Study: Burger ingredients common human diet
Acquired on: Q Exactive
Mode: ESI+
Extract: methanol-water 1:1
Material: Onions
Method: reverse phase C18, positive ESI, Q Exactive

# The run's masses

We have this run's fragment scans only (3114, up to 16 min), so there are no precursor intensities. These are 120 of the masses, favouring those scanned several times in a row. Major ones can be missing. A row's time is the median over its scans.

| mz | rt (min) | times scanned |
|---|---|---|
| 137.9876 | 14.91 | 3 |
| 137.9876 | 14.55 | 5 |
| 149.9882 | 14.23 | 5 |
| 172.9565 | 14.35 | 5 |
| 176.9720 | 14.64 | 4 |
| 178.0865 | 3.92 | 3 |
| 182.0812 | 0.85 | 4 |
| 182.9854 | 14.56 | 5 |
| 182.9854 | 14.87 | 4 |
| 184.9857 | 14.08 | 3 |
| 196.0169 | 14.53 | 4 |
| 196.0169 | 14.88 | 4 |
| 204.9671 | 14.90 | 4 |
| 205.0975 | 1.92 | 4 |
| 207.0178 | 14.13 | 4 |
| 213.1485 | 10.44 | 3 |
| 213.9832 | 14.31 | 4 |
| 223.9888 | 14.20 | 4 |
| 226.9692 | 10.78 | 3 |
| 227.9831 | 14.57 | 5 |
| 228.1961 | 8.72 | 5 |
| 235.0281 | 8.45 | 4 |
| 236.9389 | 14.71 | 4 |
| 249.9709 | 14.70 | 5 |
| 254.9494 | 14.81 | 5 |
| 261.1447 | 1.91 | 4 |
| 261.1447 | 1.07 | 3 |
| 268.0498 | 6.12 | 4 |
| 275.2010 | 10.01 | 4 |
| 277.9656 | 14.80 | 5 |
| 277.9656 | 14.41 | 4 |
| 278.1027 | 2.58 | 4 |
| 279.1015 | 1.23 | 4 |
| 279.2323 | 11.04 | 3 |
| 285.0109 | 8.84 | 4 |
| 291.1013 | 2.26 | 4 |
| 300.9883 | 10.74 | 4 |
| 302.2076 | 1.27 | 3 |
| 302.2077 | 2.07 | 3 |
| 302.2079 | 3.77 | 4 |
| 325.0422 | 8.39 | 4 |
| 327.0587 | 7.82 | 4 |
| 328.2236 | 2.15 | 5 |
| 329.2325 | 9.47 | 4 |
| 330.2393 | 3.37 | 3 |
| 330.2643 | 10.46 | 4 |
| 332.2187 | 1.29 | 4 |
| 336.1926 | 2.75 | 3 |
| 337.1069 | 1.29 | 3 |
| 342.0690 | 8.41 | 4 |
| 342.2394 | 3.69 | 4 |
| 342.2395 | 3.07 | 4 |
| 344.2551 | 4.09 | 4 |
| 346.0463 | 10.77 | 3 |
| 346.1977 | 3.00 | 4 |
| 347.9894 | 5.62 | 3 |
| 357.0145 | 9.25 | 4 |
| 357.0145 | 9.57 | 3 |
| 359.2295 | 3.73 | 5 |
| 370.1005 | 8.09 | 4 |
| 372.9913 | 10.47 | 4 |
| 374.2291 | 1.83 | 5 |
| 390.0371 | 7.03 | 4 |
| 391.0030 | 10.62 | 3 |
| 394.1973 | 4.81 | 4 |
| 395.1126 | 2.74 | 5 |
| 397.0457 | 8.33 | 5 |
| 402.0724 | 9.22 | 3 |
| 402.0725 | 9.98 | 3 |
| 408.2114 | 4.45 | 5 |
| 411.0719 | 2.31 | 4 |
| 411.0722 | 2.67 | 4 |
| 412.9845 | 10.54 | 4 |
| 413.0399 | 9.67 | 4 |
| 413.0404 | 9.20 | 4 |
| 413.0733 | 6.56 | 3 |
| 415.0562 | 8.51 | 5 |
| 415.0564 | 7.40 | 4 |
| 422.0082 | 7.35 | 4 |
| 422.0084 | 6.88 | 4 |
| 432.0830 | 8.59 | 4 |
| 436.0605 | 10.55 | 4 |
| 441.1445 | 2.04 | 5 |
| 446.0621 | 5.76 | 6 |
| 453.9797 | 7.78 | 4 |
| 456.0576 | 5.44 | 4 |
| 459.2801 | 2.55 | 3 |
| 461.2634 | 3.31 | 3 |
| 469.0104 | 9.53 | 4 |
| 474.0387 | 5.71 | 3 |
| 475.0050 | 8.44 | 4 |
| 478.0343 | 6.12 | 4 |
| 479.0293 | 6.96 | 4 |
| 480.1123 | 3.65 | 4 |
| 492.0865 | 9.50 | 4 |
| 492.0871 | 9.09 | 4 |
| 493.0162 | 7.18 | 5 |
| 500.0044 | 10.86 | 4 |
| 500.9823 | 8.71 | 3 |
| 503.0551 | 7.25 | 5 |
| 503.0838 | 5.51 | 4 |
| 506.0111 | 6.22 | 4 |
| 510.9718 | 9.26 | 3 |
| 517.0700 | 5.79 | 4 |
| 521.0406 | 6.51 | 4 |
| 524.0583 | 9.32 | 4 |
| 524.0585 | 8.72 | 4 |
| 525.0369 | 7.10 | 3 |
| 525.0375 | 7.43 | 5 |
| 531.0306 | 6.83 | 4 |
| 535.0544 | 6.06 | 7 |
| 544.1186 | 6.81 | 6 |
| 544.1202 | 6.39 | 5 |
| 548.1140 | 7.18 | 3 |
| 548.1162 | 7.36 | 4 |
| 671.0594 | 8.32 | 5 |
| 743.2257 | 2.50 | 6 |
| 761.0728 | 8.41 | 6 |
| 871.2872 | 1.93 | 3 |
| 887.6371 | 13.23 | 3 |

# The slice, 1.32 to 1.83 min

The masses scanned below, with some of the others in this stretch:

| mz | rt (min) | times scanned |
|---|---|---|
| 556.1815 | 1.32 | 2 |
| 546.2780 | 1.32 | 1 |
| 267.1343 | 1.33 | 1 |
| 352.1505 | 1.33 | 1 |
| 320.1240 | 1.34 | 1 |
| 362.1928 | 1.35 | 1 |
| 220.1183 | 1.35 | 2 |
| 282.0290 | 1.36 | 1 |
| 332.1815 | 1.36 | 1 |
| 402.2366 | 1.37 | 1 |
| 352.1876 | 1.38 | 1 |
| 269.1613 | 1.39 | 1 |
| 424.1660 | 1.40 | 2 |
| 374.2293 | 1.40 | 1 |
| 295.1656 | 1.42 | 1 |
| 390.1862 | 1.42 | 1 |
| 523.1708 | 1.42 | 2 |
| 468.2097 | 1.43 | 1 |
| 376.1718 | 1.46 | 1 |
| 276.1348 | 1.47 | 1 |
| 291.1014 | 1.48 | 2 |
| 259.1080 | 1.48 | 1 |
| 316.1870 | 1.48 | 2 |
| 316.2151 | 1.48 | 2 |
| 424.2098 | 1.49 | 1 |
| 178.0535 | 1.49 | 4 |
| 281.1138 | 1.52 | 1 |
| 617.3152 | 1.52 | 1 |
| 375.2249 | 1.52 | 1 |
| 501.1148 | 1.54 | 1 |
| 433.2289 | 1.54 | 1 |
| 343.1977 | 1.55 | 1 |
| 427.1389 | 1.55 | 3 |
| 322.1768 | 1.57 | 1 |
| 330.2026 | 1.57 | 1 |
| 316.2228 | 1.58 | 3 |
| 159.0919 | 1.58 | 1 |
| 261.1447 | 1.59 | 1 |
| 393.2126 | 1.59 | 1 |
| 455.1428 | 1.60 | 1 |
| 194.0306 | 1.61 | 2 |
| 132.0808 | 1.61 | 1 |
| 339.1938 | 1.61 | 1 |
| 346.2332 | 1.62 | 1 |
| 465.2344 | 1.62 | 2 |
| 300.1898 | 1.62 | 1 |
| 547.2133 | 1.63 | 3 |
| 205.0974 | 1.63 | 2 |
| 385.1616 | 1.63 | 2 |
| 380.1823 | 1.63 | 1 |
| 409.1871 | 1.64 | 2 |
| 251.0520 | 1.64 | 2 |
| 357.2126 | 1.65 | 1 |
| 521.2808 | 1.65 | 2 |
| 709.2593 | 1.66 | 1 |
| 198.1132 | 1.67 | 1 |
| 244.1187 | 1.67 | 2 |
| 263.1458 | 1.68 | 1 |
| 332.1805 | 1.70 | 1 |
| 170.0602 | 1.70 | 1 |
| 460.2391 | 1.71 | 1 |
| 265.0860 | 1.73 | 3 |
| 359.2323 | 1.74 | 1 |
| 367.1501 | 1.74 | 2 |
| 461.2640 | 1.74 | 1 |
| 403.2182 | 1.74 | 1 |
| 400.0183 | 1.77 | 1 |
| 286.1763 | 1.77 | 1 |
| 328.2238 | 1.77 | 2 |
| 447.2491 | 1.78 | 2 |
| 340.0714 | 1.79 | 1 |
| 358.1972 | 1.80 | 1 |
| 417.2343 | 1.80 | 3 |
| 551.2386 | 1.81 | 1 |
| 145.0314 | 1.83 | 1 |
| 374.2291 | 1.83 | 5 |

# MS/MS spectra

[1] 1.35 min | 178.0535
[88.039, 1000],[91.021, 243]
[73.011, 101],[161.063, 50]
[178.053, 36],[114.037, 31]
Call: C6H12NO3S+; most likely C6H11NO3S as [M+H]+. No structure assigned. (p = 0.97).
Ranked candidates for C6H11NO3S [M+H]+:
  S-(1-Propenyl)-cysteine sulfoxide, CC=C[S+]([O-])CC(N)C(=O)O: 32%
  5-methyl-1-oxo-1,4-thiazinane-2-carboxylic acid, CC1C[S+]([O-])C(C(=O)O)CN1: 11%
  5-methyl-1-oxido-1,4-thiazinan-1-ium-3-carboxylic acid, CC1C[S+]([O-])CC(C(=O)O)N1: 6%
  other: 51%
Assigned peaks:
  178.053 C6H12NO3S+ (precursor)
  91.021 C3H7OS+ (C3H5NO2 lost)
  88.039 C3H6NO2+ (C3H6OS lost)
  73.011 C3H5S+ (C3H7NO3 lost)

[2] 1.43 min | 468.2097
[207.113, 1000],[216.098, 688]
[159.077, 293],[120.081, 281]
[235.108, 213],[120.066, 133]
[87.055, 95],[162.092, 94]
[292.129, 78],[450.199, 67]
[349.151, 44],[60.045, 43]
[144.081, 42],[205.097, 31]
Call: C20H30N5O8+; most likely C20H29N5O8 as [M+H]+. No structure assigned. (p = 1.00).
Assigned peaks:
  450.199 C20H28N5O7+ (H2O lost)
  349.151 C16H21N4O5+ (C4H9NO3 lost)
  292.129 C14H18N3O4+ (C6H12N2O4 lost)
  235.108 C12H15N2O3+
  216.098 C8H14N3O4+
  207.113 C11H15N2O2+
  162.092 C10H12NO+
  159.077 C6H11N2O3+
  144.081 C10H10N+
  120.081 C8H10N+
  120.066 C4H10NO3+
  87.055 C3H7N2O+
  60.045 C2H6NO+

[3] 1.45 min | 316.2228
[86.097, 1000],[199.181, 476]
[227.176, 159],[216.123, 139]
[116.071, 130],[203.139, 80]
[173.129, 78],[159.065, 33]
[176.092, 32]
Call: C15H30N3O4+; most likely C15H29N3O4 as [M+H]+. No structure assigned. (p = 0.98). Class: Polypeptides.
Ranked candidates for C15H29N3O4 [M+H]+:
  Ile-Ile-Ala, CCC(C)C(N)C(=O)NC(C(=O)NC(C)C(=O)O)C(C)CC: 9%
  Leu-Leu-Ala, CC(C)CC(N)C(=O)NC(CC(C)C)C(=O)NC(C)C(=O)O: 6%
  Ile-Leu-Ala, CCC(C)C(N)C(=O)NC(CC(C)C)C(=O)NC(C)C(=O)O: 6%
  Leu-Ile-Ala, CCC(C)C(NC(=O)C(N)CC(C)C)C(=O)NC(C)C(=O)O: 5%
  other: 74%
Assigned peaks:
  227.176 C12H23N2O2+ (C3H7NO2 lost)
  216.123 C10H18NO4+ (C5H12N2 lost)
  203.139 C9H19N2O3+ (C6H11NO lost)
  199.181 C11H23N2O+ (C4H7NO3 lost)
  173.129 C8H17N2O2+ (C7H13NO2 lost)
  116.071 C5H10NO2+
  86.097 C5H12N+

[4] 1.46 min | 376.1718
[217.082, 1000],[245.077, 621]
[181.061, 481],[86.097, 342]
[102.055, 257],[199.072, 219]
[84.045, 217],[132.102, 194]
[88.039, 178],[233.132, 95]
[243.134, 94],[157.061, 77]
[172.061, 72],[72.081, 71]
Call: C15H26N3O8+; most likely C15H25N3O8 as [M+H]+. No structure assigned. (p = 0.98).
Ranked candidates for C15H25N3O8 [M+H]+:
  Asp-Glu-Leu, CC(C)CC(NC(=O)C(CCC(=O)O)NC(=O)C(N)CC(=O)O)C(=O)O: 10%
  Asp-Glu-Ile, CCC(C)C(NC(=O)C(CCC(=O)O)NC(=O)C(N)CC(=O)O)C(=O)O: 7%
  Glu-Asp-Ile, CCC(C)C(NC(=O)C(CC(=O)O)NC(=O)C(N)CCC(=O)O)C(=O)O: 4%
  other: 79%
Assigned peaks:
  245.077 C9H13N2O6+ (C6H13NO2 lost)
  243.134 C11H19N2O4+ (C4H7NO4 lost)
  217.082 C8H13N2O5+ (C7H13NO3 lost)
  199.072 C8H11N2O4+ (C7H15NO4 lost)
  181.061 C8H9N2O3+ (C7H17NO5 lost)
  172.061 C7H10NO4+
  157.061 C6H9N2O3+
  132.102 C6H14NO2+
  102.055 C4H8NO2+
  88.039 C3H6NO2+
  86.097 C5H12N+
  84.045 C4H6NO+
  72.081 C4H10N+

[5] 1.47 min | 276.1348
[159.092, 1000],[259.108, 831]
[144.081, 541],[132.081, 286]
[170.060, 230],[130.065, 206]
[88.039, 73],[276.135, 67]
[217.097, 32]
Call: Likely tryptophylalanine, CC(NC(=O)C(N)Cc1c[nH]c2ccccc12)C(=O)O or a close isomer (C14H17N3O3, [M+H]+). (p = 0.75).
Assigned peaks:
  276.135 C14H18N3O3+ (precursor)
  259.108 C14H15N2O3+ (NH3 lost)
  170.060 C11H8NO+ (C3H10N2O2 lost)
  159.092 C10H11N2+ (C4H7NO3 lost)
  144.081 C10H10N+ (C4H8N2O3 lost)
  132.081 C9H10N+ (C5H8N2O3 lost)
  130.065 C9H8N+ (C5H10N2O3 lost)
  88.039 C3H6NO2+ (C11H12N2O lost)

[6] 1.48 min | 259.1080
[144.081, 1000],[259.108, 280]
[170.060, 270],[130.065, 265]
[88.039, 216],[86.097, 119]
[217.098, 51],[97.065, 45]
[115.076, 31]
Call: Elutes with scan 5, and the two masses fit one molecule, C14H17N3O3, as [M+H]+ there and [M+H-NH3]+ here. The ion is then C14H15N2O3+.
Assigned peaks:
  259.108 C14H15N2O3+ (precursor)
  217.098 C12H13N2O2+ (C2H2O lost)
  170.060 C11H8NO+ (C3H7NO2 lost)
  144.081 C10H10N+ (C4H5NO3 lost)
  130.065 C9H8N+ (C5H7NO3 lost)
  97.065 C6H9O+ (C8H6N2O2 lost)
  88.039 C3H6NO2+ (C11H9NO lost)

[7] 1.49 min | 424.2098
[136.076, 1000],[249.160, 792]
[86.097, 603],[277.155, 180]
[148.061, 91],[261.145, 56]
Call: C20H30N3O7+; most likely C20H29N3O7 as [M+H]+. No structure assigned. (p = 0.97).
Ranked candidates for C20H29N3O7 [M+H]+:
  Tyr-Leu-Glu, CC(C)CC(NC(=O)C(N)Cc1ccc(O)cc1)C(=O)NC(CCC(=O)O)C(=O)O: 49%
  Tyr-Ile-Glu, CCC(C)C(NC(=O)C(N)Cc1ccc(O)cc1)C(=O)NC(CCC(=O)O)C(=O)O: 5%
  other: 46%
Assigned peaks:
  277.155 C15H21N2O3+ (C5H9NO4 lost)
  261.145 C11H21N2O5+ (C9H9NO2 lost)
  249.160 C14H21N2O2+ (C6H9NO5 lost)
  148.061 C5H10NO4+
  136.076 C8H10NO+
  86.097 C5H12N+

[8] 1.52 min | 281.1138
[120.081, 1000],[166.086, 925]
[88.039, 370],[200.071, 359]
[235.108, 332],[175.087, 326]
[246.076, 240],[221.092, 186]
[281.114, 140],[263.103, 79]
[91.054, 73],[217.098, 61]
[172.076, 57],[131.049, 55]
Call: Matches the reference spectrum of Asp-Phe. Formula C13H16N2O5, ion [M+H]+, structure NC(CC(=O)O)C(=O)NC(Cc1ccccc1)C(=O)O.
Assigned peaks:
  281.114 C13H17N2O5+ (precursor)
  263.103 C13H15N2O4+ (H2O lost)
  246.076 C13H12NO4+ (H2O + NH3 lost)
  235.108 C12H15N2O3+ (CH2O2 lost)
  221.092 C11H13N2O3+ (C2H4O2 lost)
  217.098 C12H13N2O2+ (CH2O2 + H2O lost)
  200.071 C12H10NO2+
  175.087 C10H11N2O+ (C3H6O4 lost)
  172.076 C11H10NO+ (C2H7NO4 lost)
  166.086 C9H12NO2+ (C4H5NO3 lost)
  131.049 C9H7O+ (C4H10N2O4 lost)
  120.081 C8H10N+ phenylalanine immonium
  91.054 C7H7+ benzyl/tropylium
  88.039 C3H6NO2+ (C10H11NO3 lost)

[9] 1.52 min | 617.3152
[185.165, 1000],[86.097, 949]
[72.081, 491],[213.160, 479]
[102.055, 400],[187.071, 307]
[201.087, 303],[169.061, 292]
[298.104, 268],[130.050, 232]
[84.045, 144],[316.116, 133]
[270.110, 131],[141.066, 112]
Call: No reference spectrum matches. Candidate ion formulas, none certain: C26H45N6O11+, score 0.64. If right, neutral C26H44N6O11, [M+H]+. If C26H45N6O11+: assigned product ions: 298.104 C12H16N3O6+, 213.160 C11H21N2O2+, 201.087 C8H13N2O4+, 187.071 C7H11N2O4+, 185.165 C10H21N2O+, 169.061 C7H9N2O3+, 141.066 C6H9N2O2+, 130.050 C5H8NO3+, 102.055 C4H8NO2+, 86.097 C5H12N+, 84.045 C4H6NO+, 72.081 C4H10N+.

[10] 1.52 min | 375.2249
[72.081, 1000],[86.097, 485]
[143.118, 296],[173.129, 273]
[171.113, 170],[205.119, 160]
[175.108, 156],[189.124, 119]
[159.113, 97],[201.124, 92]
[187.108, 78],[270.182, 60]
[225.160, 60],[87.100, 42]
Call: The ion is C16H31N4O6+. (p = 0.90).
Assigned peaks:
  270.182 C13H24N3O3+ (C3H7NO3 lost)
  225.160 C12H21N2O2+ (C4H10N2O4 lost)
  205.119 C8H17N2O4+ (C8H14N2O2 lost)
  201.124 C9H17N2O3+ (C7H14N2O3 lost)
  189.124 C8H17N2O3+ (C8H14N2O3 lost)
  187.108 C8H15N2O3+ (C8H16N2O3 lost)
  175.108 C7H15N2O3+
  173.129 C8H17N2O2+
  171.113 C8H15N2O2+
  159.113 C7H15N2O2+
  143.118 C7H15N2O+
  86.097 C5H12N+
  72.081 C4H10N+

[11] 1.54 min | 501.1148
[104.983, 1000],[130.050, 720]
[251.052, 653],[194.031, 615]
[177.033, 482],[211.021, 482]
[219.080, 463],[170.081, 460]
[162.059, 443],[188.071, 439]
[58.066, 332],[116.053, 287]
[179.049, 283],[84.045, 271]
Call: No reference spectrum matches. Formula: undetermined. Fragments with one fitting formula: 170.081 C8H12NO3+, 130.050 C5H8NO3+, 84.045 C4H6NO+, 58.066 C3H8N+. Often a marker: 84.045 (glutamate or glutamine fragment); isomers are possible.

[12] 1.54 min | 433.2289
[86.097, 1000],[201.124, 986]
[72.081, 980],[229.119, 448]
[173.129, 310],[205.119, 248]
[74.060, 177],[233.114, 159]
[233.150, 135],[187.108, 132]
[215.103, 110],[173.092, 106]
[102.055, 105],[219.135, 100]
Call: C18H33N4O8+; most likely C18H32N4O8 as [M+H]+. No structure assigned. (p = 0.95).
Ranked candidates for C18H32N4O8 [M+H]+:
  Asp-Leu-Val-Ser, CC(C)CC(NC(=O)C(N)CC(=O)O)C(=O)NC(C(=O)NC(CO)C(=O)O)C(C)C: 8%
  CC(C)CC(NC(=O)C(CC(=O)O)NC(=O)C(N)C(C)C)C(=O)NC(CO)C(=O)O (in silico): 3%
  other: 89%
Assigned peaks:
  233.150 C10H21N2O4+
  233.114 C9H17N2O5+
  229.119 C10H17N2O4+
  219.135 C9H19N2O4+
  215.103 C9H15N2O4+
  205.119 C8H17N2O4+
  201.124 C9H17N2O3+
  187.108 C8H15N2O3+
  173.129 C8H17N2O2+
  173.092 C7H13N2O3+
  102.055 C4H8NO2+
  86.097 C5H12N+
  74.060 C3H8NO+
  72.081 C4H10N+

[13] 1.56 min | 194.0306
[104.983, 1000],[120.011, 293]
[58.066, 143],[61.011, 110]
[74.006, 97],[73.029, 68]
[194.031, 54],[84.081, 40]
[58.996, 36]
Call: The ion is C6H12NO2S2+. (p = 1.00). Class: Carboxylic acids and derivatives.
Assigned peaks:
  194.031 C6H12NO2S2+ (precursor)
  120.011 C3H6NO2S+ (C3H6S lost)
  104.983 C3H5S2+ (C3H7NO2 lost)
  74.006 C2H4NS+ (C4H8O2S lost)
  73.029 C3H5O2+ (C3H7NS2 lost)
  61.011 C2H5S+ (C4H7NO2S lost)
  58.066 C3H8N+ (C3H4O2S2 lost)

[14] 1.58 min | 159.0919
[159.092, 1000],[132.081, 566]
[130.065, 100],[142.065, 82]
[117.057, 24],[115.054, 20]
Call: C10H11N2+; most likely C10H10N2 as [M+H]+. No structure assigned. (p = 0.81).
Ranked candidates for C10H10N2 [M+H]+:
  1,2,3,4-tetrahydropyrrolo[2,3-b]indole, c1ccc2c3c([nH]c2c1)NCC3: 15%
  other: 85%
Assigned peaks:
  159.092 C10H11N2+ (precursor)
  142.065 C10H8N+ (NH3 lost)
  132.081 C9H10N+ (HCN lost)
  130.065 C9H8N+ (CH3N lost)

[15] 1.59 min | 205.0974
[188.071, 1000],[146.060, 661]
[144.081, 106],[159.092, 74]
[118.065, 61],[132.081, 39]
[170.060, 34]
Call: Level 2: Tryptophan | C11H12N2O2 | [M+H]+ | NC(Cc1c[nH]c2ccccc12)C(=O)O Alternative with the same formula: O=C(O)CNCc1c[nH]c2ccccc12.
Assigned peaks:
  188.071 C11H10NO2+ (NH3 lost)
  170.060 C11H8NO+ (H2O + NH3 lost)
  159.092 C10H11N2+ (CH2O2 lost)
  146.060 C9H8NO+ (C2H5NO lost)
  144.081 C10H10N+ (CH3NO2 lost)
  132.081 C9H10N+ (C2H3NO2 lost)
  118.065 C8H8N+ (C3H5NO2 lost)

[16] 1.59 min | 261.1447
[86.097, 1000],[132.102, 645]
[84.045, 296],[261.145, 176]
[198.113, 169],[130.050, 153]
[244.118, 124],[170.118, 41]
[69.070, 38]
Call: Level 2: gamma-Glutamylleucine | C11H20N2O5 | [M+H]+ | OC(=O)C(CC(C)C)NC(=O)CCC(N)C(=O)O No standard was run, so an isomer is possible.
Assigned peaks:
  261.145 C11H21N2O5+ (precursor)
  244.118 C11H18NO5+ (NH3 lost)
  198.113 C10H16NO3+ (CH5NO2 lost)
  170.118 C9H16NO2+ (C2H5NO3 lost)
  132.102 C6H14NO2+ (C5H7NO3 lost)
  130.050 C5H8NO3+ (C6H13NO2 lost)
  86.097 C5H12N+ (C6H9NO5 lost)
  84.045 C4H6NO+ (C7H15NO4 lost)

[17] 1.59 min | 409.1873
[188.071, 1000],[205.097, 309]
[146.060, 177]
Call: Appears at about the same time as scan 15, and the two masses fit one molecule, C11H12N2O2, as [M+H]+ there and [2M+H]+ here. That would make the ion C22H25N4O4+.
Assigned peaks:
  205.097 C11H13N2O2+
  188.071 C11H10NO2+
  146.060 C9H8NO+

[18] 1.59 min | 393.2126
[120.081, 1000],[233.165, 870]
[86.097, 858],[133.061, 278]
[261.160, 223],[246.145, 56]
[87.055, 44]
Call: Tentatively Leu-Phe-Asn, CC(C)CC(N)C(=O)NC(Cc1ccccc1)C(=O)NC(CC(N)=O)C(=O)O or a related isomer (C19H28N4O5, [M+H]+). (p = 0.52).
Ranked candidates for C19H28N4O5 [M+H]+:
  Leu-Phe-Asn, CC(C)CC(N)C(=O)NC(Cc1ccccc1)C(=O)NC(CC(N)=O)C(=O)O: 8%
  Ile-Phe-Asn, CCC(C)C(N)C(=O)NC(Cc1ccccc1)C(=O)NC(CC(N)=O)C(=O)O: 4%
  other: 88%
Assigned peaks:
  261.160 C15H21N2O2+ (C4H8N2O3 lost)
  246.145 C10H20N3O4+ (C9H9NO lost)
  233.165 C14H21N2O+ (C5H8N2O4 lost)
  133.061 C4H9N2O3+
  120.081 C8H10N+
  87.055 C3H7N2O+
  86.097 C5H12N+

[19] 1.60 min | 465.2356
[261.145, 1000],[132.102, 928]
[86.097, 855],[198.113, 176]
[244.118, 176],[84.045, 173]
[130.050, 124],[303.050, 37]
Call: Best ion formula, uncertain: C22H33N4O7+. (p = 0.53).
Assigned peaks:
  261.145 C11H21N2O5+
  244.118 C11H18NO5+
  198.113 C10H16NO3+
  132.102 C6H14NO2+
  130.050 C5H8NO3+
  86.097 C5H12N+
  84.045 C4H6NO+

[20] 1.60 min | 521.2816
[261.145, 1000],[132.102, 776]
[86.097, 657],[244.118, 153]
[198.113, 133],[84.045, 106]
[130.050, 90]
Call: Comes out with scan 16, and together they fit one molecule, C11H20N2O5, as [M+H]+ there and [2M+H]+ here. The ion is then C22H41N4O10+.
Assigned peaks:
  261.145 C11H21N2O5+
  244.118 C11H18NO5+
  198.113 C10H16NO3+
  132.102 C6H14NO2+
  130.050 C5H8NO3+
  86.097 C5H12N+
  84.045 C4H6NO+

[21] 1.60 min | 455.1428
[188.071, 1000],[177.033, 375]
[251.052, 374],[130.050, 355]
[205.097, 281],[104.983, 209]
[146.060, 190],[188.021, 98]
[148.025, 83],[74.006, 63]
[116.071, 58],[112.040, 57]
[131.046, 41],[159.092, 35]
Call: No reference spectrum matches. Candidate ion formulas, none certain: C19H27N4O5S2+, score 0.43. Fragments with one fitting formula: 130.050 C5H8NO3+, 116.071 C5H10NO2+, 112.040 C5H6NO2+.

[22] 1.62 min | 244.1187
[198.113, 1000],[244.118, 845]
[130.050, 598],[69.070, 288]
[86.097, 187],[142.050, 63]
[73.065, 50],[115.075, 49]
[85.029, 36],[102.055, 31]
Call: The ion is C11H18NO5+. (p = 0.99).
Assigned peaks:
  244.118 C11H18NO5+ (precursor)
  198.113 C10H16NO3+ (CH2O2 lost)
  142.050 C6H8NO3+ (C5H10O2 lost)
  130.050 C5H8NO3+ (C6H10O2 lost)
  115.075 C6H11O2+ (C5H7NO3 lost)
  86.097 C5H12N+ (C6H6O5 lost)
  73.065 C4H9O+ (C7H9NO4 lost)
  69.070 C5H9+ (C6H9NO5 lost)

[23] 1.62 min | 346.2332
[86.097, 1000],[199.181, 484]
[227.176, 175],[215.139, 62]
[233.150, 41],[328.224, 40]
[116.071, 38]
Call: C16H32N3O5+; most likely C16H31N3O5 as [M+H]+. No structure assigned. (p = 1.00).
Assigned peaks:
  233.150 C10H21N2O4+ (C6H11NO lost)
  227.176 C12H23N2O2+ (C4H9NO3 lost)
  215.139 C10H19N2O3+ (C6H13NO2 lost)
  199.181 C11H23N2O+ (C5H9NO4 lost)
  86.097 C5H12N+

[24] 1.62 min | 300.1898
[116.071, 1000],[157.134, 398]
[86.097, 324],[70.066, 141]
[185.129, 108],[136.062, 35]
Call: Best ion formula, uncertain: C12H27N3NaO4+. This ion alone may not settle the call. (p = 0.85).
Assigned peaks:
  185.129 C9H17N2O2+
  157.134 C8H17N2O+ (C4H10NNaO3 lost)
  116.071 C5H10NO2+ (C7H17N2NaO2 lost)
  86.097 C5H12N+
  70.066 C4H8N+

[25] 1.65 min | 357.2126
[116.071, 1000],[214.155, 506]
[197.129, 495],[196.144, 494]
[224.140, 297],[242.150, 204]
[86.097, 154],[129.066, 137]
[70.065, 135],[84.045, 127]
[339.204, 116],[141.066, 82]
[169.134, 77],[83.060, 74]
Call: C16H29N4O5+; most likely C16H28N4O5 as [M+H]+. No structure assigned. (p = 1.00).
Ranked candidates for C16H28N4O5 [M+H]+:
  Gln-Leu-Pro, CC(C)CC(NC(=O)C(N)CCC(N)=O)C(=O)N1CCCC1C(=O)O: 46%
  Gln-Ile-Pro, CCC(C)C(NC(=O)C(N)CCC(N)=O)C(=O)N1CCCC1C(=O)O: 12%
  other: 42%
Assigned peaks:
  339.204 C16H27N4O4+ (H2O lost)
  242.150 C11H20N3O3+ (C5H9NO2 lost)
  224.140 C11H18N3O2+ (C5H11NO3 lost)
  214.155 C10H20N3O2+ (C6H9NO3 lost)
  197.129 C10H17N2O2+ (C6H12N2O3 lost)
  196.144 C10H18N3O+ (C6H11NO4 lost)
  169.134 C9H17N2O+ (C7H12N2O4 lost)
  141.066 C6H9N2O2+
  129.066 C5H9N2O2+
  116.071 C5H10NO2+
  86.097 C5H12N+
  84.045 C4H6NO+
  83.060 C4H7N2+
  70.065 C4H8N+

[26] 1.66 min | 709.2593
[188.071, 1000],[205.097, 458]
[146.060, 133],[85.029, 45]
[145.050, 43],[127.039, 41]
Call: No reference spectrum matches. Candidate ion formulas, none certain: C34H42N2NaO13+, score 0.34.

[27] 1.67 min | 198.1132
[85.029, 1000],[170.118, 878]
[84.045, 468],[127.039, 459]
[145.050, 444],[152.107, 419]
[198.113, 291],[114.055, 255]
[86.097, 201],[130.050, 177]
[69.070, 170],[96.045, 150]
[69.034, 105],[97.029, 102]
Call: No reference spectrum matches. Candidate ion formulas, none certain: C10H16NO3+, score 0.78. If right, neutral C10H15NO3, [M+H]+. If C10H16NO3+: fragments: 170.118 C9H16NO2+, 152.107 C9H14NO+, 130.050 C5H8NO3+, 127.039 C6H7O3+, 114.055 C5H8NO2+, 97.029 C5H5O2+, 96.045 C5H6NO+, 86.097 C5H12N+, 85.029 C4H5O2+, 84.045 C4H6NO+, 69.070 C5H9+, 69.034 C4H5O+. Losses from the precursor: CO to 170.118, CH2O2 to 152.107, C5H8 to 130.050, C5H7NO3 to 69.070.

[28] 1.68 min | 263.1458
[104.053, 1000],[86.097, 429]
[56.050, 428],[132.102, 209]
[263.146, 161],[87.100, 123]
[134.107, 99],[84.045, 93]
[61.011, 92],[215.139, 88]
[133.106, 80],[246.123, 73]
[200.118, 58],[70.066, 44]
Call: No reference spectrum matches. Formula: undetermined. Fragments with one fitting formula: 56.050 C3H6N+.

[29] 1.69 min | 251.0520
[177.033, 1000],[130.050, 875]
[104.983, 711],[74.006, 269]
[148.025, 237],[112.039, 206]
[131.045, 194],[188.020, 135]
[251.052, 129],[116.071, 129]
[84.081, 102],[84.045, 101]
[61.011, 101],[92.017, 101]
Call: C8H15N2O3S2+; most likely C8H14N2O3S2 as [M+H]+. No structure assigned. (p = 0.88).
Ranked candidates for C8H14N2O3S2 [M+H]+:
  C=CCSSCC(N)C(=O)NCC(=O)O (in silico): 22%
  other: 78%
Assigned peaks:
  251.052 C8H15N2O3S2+ (precursor)
  188.020 C7H10NOS2+ (CH5NO2 lost)
  177.033 C5H9N2O3S+ (C3H6S lost)
  148.025 C5H10NS2+ (C3H5NO3 lost)
  131.045 C4H7N2O3+ (C4H8S2 lost)
  130.050 C5H8NO3+ (C3H7NS2 lost)
  116.071 C5H10NO2+ (C3H5NOS2 lost)
  112.039 C5H6NO2+ (C3H9NOS2 lost)
  104.983 C3H5S2+ (C5H10N2O3 lost)
  92.017 C2H6NOS+ (C6H9NO2S lost)
  84.081 C5H10N+ (C3H5NO3S2 lost)
  84.045 C4H6NO+ (C4H9NO2S2 lost)
  74.006 C2H4NS+ (C6H11NO3S lost)
  61.011 C2H5S+ (C6H10N2O3S lost)

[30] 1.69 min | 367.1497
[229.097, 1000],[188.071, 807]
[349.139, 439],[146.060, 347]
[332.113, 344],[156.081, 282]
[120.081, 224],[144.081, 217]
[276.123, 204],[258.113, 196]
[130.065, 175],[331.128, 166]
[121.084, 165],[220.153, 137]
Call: Likely 1-beta-D-Glucopyranosyl-L-tryptophan, NC(Cc1cn(C2OC(CO)C(O)C(O)C2O)c2ccccc12)C(=O)O or a close isomer (C17H22N2O7, [M+H]+). (p = 0.85).
Assigned peaks:
  349.139 C17H21N2O6+ (H2O lost)
  332.113 C17H18NO6+ (H2O + NH3 lost)
  331.128 C17H19N2O5+ (2 H2O lost)
  276.123 C15H18NO4+ (C2H5NO3 lost)
  258.113 C15H16NO3+ (C2H7NO4 lost)
  229.097 C13H13N2O2+ (C4H10O5 lost)
  188.071 C11H10NO2+ (C6H13NO5 lost)
  156.081 C11H10N+
  146.060 C9H8NO+
  144.081 C10H10N+
  130.065 C9H8N+
  120.081 C8H10N+

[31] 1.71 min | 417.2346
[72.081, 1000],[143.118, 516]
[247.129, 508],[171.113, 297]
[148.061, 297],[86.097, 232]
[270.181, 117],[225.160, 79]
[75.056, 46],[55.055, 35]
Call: C18H33N4O7+; most likely C18H32N4O7 as [M+H]+. No structure assigned. (p = 1.00).
Ranked candidates for C18H32N4O7 [M+H]+:
  CC(C)CC(NC(=O)CN)C(=O)NC(C(=O)NC(CCC(=O)O)C(=O)O)C(C)C (in silico): 10%
  CCC(C)C(NC(=O)CN)C(=O)NC(C(=O)NC(CCC(=O)O)C(=O)O)C(C)C (in silico): 3%
  other: 87%
Assigned peaks:
  270.181 C13H24N3O3+ (C5H9NO4 lost)
  247.129 C10H19N2O5+ (C8H14N2O2 lost)
  225.160 C12H21N2O2+ (C6H12N2O5 lost)
  171.113 C8H15N2O2+
  148.061 C5H10NO4+
  143.118 C7H15N2O+
  86.097 C5H12N+
  75.056 C2H7N2O+
  72.081 C4H10N+

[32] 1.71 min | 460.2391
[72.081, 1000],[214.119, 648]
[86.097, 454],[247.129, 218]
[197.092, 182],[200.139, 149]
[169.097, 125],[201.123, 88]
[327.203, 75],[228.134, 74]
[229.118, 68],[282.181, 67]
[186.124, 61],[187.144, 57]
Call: C19H34N5O8+; most likely C19H33N5O8 as [M+H]+. No structure assigned. (p = 0.94).
Assigned peaks:
  282.181 C14H24N3O3+ (C5H10N2O5 lost)
  247.129 C10H19N2O5+
  229.118 C10H17N2O4+
  228.134 C10H18N3O3+
  214.119 C9H16N3O3+
  201.123 C9H17N2O3+
  200.139 C9H18N3O2+
  197.092 C9H13N2O3+
  187.144 C9H19N2O2+
  186.124 C8H16N3O2+
  169.097 C8H13N2O2+
  86.097 C5H12N+
  72.081 C4H10N+

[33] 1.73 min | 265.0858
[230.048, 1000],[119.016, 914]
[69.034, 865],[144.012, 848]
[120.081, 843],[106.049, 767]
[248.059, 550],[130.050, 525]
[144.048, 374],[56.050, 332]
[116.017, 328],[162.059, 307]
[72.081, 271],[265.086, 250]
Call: Tentatively CC(CSCC(N)C(=O)NCC(=O)O)C(=O)O or a related isomer (C9H16N2O5S, [M+H]+). (p = 0.60).
Assigned peaks:
  265.086 C9H17N2O5S+ (precursor)
  248.059 C9H14NO5S+ (NH3 lost)
  230.048 C9H12NO4S+ (H2O + NH3 lost)
  162.059 C6H12NO2S+ (C3H5NO3 lost)
  144.048 C6H10NOS+ (C3H7NO4 lost)
  144.012 C5H6NO2S+ (C4H11NO3 lost)
  130.050 C5H8NO3+ (C4H9NO2S lost)
  120.081 C8H10N+
  119.016 C4H7O2S+ (C5H10N2O3 lost)
  116.017 C4H6NOS+ (C5H11NO4 lost)
  72.081 C4H10N+ (C5H7NO5S lost)
  69.034 C4H5O+ (C5H12N2O4S lost)
  56.050 C3H6N+

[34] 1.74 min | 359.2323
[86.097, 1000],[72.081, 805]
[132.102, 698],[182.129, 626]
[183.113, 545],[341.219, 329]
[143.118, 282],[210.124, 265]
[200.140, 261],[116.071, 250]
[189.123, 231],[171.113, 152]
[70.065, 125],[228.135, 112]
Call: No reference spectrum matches. Candidate ion formulas, none certain: C21H31N2O3+, score 0.63. If right, neutral C21H30N2O3, [M+H]+. If C21H31N2O3+: fragments: 189.123 C8H17N2O3+, 183.113 C9H15N2O2+, 171.113 C8H15N2O2+, 143.118 C7H15N2O+, 132.102 C6H14NO2+, 116.071 C5H10NO2+, 86.097 C5H12N+, 72.081 C4H10N+, 70.065 C4H8N+.

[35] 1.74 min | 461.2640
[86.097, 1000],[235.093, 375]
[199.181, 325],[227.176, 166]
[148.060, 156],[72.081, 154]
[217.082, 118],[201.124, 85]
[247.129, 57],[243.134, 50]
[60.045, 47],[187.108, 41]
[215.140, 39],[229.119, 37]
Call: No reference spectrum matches. Candidate ion formulas, none certain: C25H37N2O6+, score 0.35. Fragments with one fitting formula: 86.097 C5H12N+, 72.081 C4H10N+. Often a marker: 86.097 (leucine or isoleucine immonium); isomers are possible.

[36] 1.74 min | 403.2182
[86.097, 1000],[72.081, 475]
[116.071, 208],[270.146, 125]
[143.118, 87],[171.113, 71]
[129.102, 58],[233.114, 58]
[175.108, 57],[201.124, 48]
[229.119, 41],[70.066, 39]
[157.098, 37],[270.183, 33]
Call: C17H31N4O7+; most likely C17H30N4O7 as [M+H]+. No structure assigned. (p = 0.89).
Assigned peaks:
  270.146 C14H22O5+•
  233.114 C9H17N2O5+ (C8H14N2O2 lost)
  229.119 C10H17N2O4+ (C7H14N2O3 lost)
  201.124 C9H17N2O3+
  175.108 C7H15N2O3+
  171.113 C8H15N2O2+
  143.118 C7H15N2O+
  129.102 C6H13N2O+
  116.071 C5H10NO2+
  86.097 C5H12N+
  72.081 C4H10N+

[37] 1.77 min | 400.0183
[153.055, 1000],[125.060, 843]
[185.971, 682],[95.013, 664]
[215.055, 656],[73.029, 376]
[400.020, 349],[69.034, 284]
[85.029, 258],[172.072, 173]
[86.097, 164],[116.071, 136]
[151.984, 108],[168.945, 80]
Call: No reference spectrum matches. Formula: undetermined. Fragments with one fitting formula: 172.072 C6H10N3O3+, 153.055 C8H9O3+, 125.060 C7H9O2+, 116.071 C5H10NO2+, 95.013 C5H3O2+, 86.097 C5H12N+, 85.029 C4H5O2+, 73.029 C3H5O2+, 69.034 C4H5O+. Often a marker: 86.097 (leucine or isoleucine immonium); isomers are possible.

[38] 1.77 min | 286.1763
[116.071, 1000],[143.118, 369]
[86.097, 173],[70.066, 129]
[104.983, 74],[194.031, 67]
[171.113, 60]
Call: C13H24N3O4+; most likely C13H23N3O4 as [M+H]+. No structure assigned. (p = 0.96).
Ranked candidates for C13H23N3O4 [M+H]+:
  Gly-Leu-Pro, CC(C)CC(NC(=O)CN)C(=O)N1CCCC1C(=O)O: 14%
  Ala-Val-Pro, CC(N)C(=O)NC(C(=O)N1CCCC1C(=O)O)C(C)C: 9%
  Gly-Ile-Pro, CCC(C)C(NC(=O)CN)C(=O)N1CCCC1C(=O)O: 6%
  CC(C)CC(N)C(=O)NCC(=O)N1CCCC1C(=O)O: 6%
  Val-Ala-Pro, CC(NC(=O)C(N)C(C)C)C(=O)N1CCCC1C(=O)O: 3%
  other: 62%
Assigned peaks:
  171.113 C8H15N2O2+ (C5H9NO2 lost)
  143.118 C7H15N2O+ (C6H9NO3 lost)
  116.071 C5H10NO2+ (C8H14N2O2 lost)
  86.097 C5H12N+
  70.066 C4H8N+

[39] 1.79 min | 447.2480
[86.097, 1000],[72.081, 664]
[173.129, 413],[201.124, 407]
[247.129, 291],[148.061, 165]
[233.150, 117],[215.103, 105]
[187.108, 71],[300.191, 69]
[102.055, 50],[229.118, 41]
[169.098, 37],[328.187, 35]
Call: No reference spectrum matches. Candidate ion formulas, none certain: C24H35N2O6+, score 0.20. Fragments with one fitting formula: 173.129 C8H17N2O2+, 148.061 C5H10NO4+, 86.097 C5H12N+, 72.081 C4H10N+. Often a marker: 86.097 (leucine or isoleucine immonium); isomers are possible.

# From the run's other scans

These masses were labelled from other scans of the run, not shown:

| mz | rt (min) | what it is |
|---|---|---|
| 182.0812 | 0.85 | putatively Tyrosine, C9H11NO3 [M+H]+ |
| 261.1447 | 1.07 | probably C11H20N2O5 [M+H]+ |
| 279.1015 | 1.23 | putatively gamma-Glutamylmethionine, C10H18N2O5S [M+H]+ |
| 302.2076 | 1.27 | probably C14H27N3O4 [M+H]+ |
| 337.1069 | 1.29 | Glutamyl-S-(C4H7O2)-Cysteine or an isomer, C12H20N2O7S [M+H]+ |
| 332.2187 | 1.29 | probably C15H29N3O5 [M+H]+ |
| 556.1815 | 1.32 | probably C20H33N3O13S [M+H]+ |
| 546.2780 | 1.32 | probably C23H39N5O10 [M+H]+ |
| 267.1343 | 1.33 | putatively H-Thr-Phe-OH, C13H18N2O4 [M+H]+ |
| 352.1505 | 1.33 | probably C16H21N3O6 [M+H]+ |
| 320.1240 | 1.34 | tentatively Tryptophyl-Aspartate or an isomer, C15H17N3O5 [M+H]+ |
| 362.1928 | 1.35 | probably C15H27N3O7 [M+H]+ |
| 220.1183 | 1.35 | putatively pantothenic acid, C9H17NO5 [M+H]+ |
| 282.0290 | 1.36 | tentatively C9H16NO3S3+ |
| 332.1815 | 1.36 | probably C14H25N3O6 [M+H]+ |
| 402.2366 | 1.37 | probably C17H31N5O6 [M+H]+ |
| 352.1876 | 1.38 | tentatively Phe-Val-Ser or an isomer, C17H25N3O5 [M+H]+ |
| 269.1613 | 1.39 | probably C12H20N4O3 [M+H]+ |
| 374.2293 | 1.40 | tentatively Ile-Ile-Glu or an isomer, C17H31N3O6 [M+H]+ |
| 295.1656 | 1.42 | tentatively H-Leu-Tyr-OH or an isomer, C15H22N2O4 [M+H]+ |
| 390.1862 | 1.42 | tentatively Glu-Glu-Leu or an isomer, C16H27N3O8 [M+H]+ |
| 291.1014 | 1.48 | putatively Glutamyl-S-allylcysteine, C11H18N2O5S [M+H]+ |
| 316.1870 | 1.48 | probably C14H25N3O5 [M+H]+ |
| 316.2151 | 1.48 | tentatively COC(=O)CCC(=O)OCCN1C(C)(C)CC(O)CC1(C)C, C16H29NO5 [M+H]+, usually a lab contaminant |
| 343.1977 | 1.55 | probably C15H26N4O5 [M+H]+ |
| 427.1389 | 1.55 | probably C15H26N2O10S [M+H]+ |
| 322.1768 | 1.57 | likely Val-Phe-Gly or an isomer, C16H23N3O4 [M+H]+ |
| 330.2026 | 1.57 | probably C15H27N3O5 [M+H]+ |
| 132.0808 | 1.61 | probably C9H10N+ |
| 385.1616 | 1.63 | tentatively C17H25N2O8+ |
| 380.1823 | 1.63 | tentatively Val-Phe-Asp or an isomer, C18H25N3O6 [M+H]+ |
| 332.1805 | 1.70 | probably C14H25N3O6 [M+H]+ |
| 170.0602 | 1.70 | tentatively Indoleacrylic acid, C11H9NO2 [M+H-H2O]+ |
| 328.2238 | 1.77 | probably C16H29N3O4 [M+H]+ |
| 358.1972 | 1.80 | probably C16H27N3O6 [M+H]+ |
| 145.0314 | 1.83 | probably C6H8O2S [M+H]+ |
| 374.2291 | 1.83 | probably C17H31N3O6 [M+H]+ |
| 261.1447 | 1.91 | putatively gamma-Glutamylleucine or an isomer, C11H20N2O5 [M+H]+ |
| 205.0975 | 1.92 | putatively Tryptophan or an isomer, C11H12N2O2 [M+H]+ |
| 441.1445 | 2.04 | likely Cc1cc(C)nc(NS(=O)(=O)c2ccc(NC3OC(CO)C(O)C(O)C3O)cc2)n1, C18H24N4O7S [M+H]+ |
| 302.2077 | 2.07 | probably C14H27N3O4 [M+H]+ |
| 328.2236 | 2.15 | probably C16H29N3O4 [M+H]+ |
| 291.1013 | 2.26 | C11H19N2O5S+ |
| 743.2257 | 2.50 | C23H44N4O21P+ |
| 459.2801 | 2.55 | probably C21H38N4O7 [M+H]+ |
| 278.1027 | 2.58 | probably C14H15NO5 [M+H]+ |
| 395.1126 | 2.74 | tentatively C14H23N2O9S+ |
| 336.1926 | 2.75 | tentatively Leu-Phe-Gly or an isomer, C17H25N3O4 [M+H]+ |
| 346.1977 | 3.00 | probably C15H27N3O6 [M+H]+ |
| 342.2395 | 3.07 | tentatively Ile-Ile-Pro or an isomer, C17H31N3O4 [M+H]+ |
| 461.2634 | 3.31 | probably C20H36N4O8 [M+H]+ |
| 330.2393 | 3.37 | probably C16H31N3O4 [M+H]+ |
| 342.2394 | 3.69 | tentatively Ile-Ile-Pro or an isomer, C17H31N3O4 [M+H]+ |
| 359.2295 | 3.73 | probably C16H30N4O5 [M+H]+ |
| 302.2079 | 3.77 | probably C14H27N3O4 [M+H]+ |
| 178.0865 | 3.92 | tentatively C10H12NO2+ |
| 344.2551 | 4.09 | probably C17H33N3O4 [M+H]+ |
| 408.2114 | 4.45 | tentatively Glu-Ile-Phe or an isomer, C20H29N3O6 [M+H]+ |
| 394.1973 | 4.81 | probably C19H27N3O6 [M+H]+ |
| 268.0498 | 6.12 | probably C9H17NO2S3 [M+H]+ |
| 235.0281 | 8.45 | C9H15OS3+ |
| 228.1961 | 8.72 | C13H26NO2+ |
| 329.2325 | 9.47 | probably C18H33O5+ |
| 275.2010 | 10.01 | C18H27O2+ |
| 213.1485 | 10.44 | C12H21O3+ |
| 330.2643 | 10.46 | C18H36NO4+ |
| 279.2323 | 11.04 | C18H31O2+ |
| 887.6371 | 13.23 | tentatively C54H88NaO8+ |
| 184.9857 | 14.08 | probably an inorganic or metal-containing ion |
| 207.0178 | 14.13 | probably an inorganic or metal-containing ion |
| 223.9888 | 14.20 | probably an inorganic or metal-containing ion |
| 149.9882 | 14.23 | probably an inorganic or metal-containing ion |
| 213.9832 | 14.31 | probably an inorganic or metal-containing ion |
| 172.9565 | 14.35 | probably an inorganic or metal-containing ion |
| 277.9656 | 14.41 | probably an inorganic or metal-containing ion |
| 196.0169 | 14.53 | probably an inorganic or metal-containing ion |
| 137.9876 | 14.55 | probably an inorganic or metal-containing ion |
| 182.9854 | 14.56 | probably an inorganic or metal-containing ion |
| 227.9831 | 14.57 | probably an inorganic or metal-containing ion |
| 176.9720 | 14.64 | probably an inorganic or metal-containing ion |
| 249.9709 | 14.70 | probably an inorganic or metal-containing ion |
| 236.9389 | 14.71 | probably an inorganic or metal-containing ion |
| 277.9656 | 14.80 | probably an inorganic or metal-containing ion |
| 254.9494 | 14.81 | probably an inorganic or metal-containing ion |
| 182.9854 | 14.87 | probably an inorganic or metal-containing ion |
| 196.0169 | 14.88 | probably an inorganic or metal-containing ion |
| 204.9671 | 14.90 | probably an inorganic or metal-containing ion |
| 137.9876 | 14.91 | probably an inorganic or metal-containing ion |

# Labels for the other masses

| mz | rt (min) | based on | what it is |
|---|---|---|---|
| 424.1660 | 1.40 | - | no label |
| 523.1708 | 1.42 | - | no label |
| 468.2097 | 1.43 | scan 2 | probably C20H29N5O8 [M+H]+ |
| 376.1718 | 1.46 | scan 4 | probably C15H25N3O8 [M+H]+ |
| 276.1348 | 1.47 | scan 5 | likely tryptophylalanine or an isomer, C14H17N3O3 [M+H]+ |
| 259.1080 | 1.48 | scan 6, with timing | probably [M+H-NH3]+ of the molecule that gives 276.1348 (likely tryptophylalanine or an isomer) |
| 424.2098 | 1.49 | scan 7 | probably C20H29N3O7 [M+H]+ |
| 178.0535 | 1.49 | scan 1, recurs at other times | probably C6H11NO3S [M+H]+ (perhaps background, or a peak's tail) |
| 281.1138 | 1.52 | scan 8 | putatively Asp-Phe, C13H16N2O5 [M+H]+ |
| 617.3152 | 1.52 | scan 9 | no label |
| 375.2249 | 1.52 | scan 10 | C16H31N4O6+ |
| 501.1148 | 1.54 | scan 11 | no label |
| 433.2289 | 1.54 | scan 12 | probably C18H32N4O8 [M+H]+ |
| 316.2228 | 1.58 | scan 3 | probably C15H29N3O4 [M+H]+ |
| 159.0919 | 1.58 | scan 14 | probably C10H10N2 [M+H]+ |
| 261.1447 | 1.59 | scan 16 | putatively gamma-Glutamylleucine or an isomer, C11H20N2O5 [M+H]+ |
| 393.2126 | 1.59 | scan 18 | tentatively Leu-Phe-Asn or an isomer, C19H28N4O5 [M+H]+ |
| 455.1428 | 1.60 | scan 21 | no label |
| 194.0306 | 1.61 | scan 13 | C6H12NO2S2+ |
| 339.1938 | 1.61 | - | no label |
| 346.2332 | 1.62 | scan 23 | probably C16H31N3O5 [M+H]+ |
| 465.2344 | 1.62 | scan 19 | tentatively C22H33N4O7+ |
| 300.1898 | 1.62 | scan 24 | tentatively C12H27N3NaO4+ |
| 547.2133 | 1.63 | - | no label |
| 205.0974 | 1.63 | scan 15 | putatively Tryptophan or an isomer, C11H12N2O2 [M+H]+ |
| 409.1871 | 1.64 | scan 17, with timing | probably [2M+H]+ of the molecule that gives 205.0974 (putatively Tryptophan or an isomer) |
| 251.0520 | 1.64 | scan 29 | probably C8H14N2O3S2 [M+H]+ |
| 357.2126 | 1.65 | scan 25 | probably C16H28N4O5 [M+H]+ |
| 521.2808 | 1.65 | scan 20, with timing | probably [2M+H]+ of the molecule that gives 261.1447 (putatively gamma-Glutamylleucine or an isomer) |
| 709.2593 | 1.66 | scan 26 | no label |
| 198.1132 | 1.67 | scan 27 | no label |
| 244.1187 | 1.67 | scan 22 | C11H18NO5+ |
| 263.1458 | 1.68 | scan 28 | no label |
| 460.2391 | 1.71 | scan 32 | probably C19H33N5O8 [M+H]+ |
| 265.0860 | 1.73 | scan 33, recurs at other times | tentatively CC(CSCC(N)C(=O)NCC(=O)O)C(=O)O or an isomer, C9H16N2O5S [M+H]+ (perhaps background, or a peak's tail) |
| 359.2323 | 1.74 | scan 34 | no label |
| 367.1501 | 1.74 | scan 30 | likely 1-beta-D-Glucopyranosyl-L-tryptophan or an isomer, C17H22N2O7 [M+H]+ |
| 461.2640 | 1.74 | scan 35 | no label |
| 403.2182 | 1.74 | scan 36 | probably C17H30N4O7 [M+H]+ |
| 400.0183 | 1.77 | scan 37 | no label |
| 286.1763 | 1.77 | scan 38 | probably C13H23N3O4 [M+H]+ |
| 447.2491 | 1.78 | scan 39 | no label |
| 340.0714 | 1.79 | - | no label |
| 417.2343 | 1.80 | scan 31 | probably C18H32N4O7 [M+H]+ |
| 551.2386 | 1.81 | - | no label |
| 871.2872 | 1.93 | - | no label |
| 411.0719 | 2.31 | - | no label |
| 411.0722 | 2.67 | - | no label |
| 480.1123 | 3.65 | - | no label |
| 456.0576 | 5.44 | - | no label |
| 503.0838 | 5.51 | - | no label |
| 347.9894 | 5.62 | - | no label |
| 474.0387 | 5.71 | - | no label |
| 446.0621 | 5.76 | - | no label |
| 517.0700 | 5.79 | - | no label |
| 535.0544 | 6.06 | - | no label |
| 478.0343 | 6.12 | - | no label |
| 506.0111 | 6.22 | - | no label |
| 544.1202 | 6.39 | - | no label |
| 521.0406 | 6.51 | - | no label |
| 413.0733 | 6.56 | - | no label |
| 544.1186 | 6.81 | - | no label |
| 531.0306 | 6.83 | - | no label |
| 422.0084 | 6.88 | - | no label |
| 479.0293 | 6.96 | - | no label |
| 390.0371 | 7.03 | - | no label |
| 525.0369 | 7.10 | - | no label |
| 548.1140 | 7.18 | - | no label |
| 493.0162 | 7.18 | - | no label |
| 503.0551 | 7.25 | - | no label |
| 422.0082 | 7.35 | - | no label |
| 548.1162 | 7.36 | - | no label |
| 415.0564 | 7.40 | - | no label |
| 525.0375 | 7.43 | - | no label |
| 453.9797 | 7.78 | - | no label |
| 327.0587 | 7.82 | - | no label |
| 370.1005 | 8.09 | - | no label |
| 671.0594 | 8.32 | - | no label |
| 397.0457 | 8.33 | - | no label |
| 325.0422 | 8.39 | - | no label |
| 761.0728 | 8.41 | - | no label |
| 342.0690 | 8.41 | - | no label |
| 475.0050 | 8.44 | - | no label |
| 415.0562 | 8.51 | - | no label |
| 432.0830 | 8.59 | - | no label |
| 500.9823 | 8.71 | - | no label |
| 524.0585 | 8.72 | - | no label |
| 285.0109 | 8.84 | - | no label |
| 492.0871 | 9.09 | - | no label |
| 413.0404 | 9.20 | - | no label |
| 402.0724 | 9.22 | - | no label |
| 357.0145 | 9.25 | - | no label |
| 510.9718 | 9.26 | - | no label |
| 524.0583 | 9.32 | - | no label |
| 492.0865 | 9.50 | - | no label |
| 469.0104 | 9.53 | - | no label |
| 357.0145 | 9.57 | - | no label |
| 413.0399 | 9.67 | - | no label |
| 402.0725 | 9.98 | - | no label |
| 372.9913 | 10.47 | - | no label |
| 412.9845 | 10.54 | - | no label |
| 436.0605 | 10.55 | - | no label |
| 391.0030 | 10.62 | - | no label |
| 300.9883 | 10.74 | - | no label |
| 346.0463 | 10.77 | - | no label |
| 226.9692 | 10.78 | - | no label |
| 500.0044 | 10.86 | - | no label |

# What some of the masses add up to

- At 1.47 min, 2 masses probably come from one molecule, likely tryptophylalanine or an isomer (C14H17N3O3): 276.1348 [M+H]+ and 259.1080 [M+H-NH3]+.
- At 1.59 min, 2 masses probably come from one molecule, putatively gamma-Glutamylleucine or an isomer (C11H20N2O5): 261.1447 [M+H]+ and 521.2808 [2M+H]+.
- At 1.63 min, 2 masses probably come from one molecule, putatively Tryptophan or an isomer (C11H12N2O2): 205.0974 [M+H]+ and 409.1871 [2M+H]+.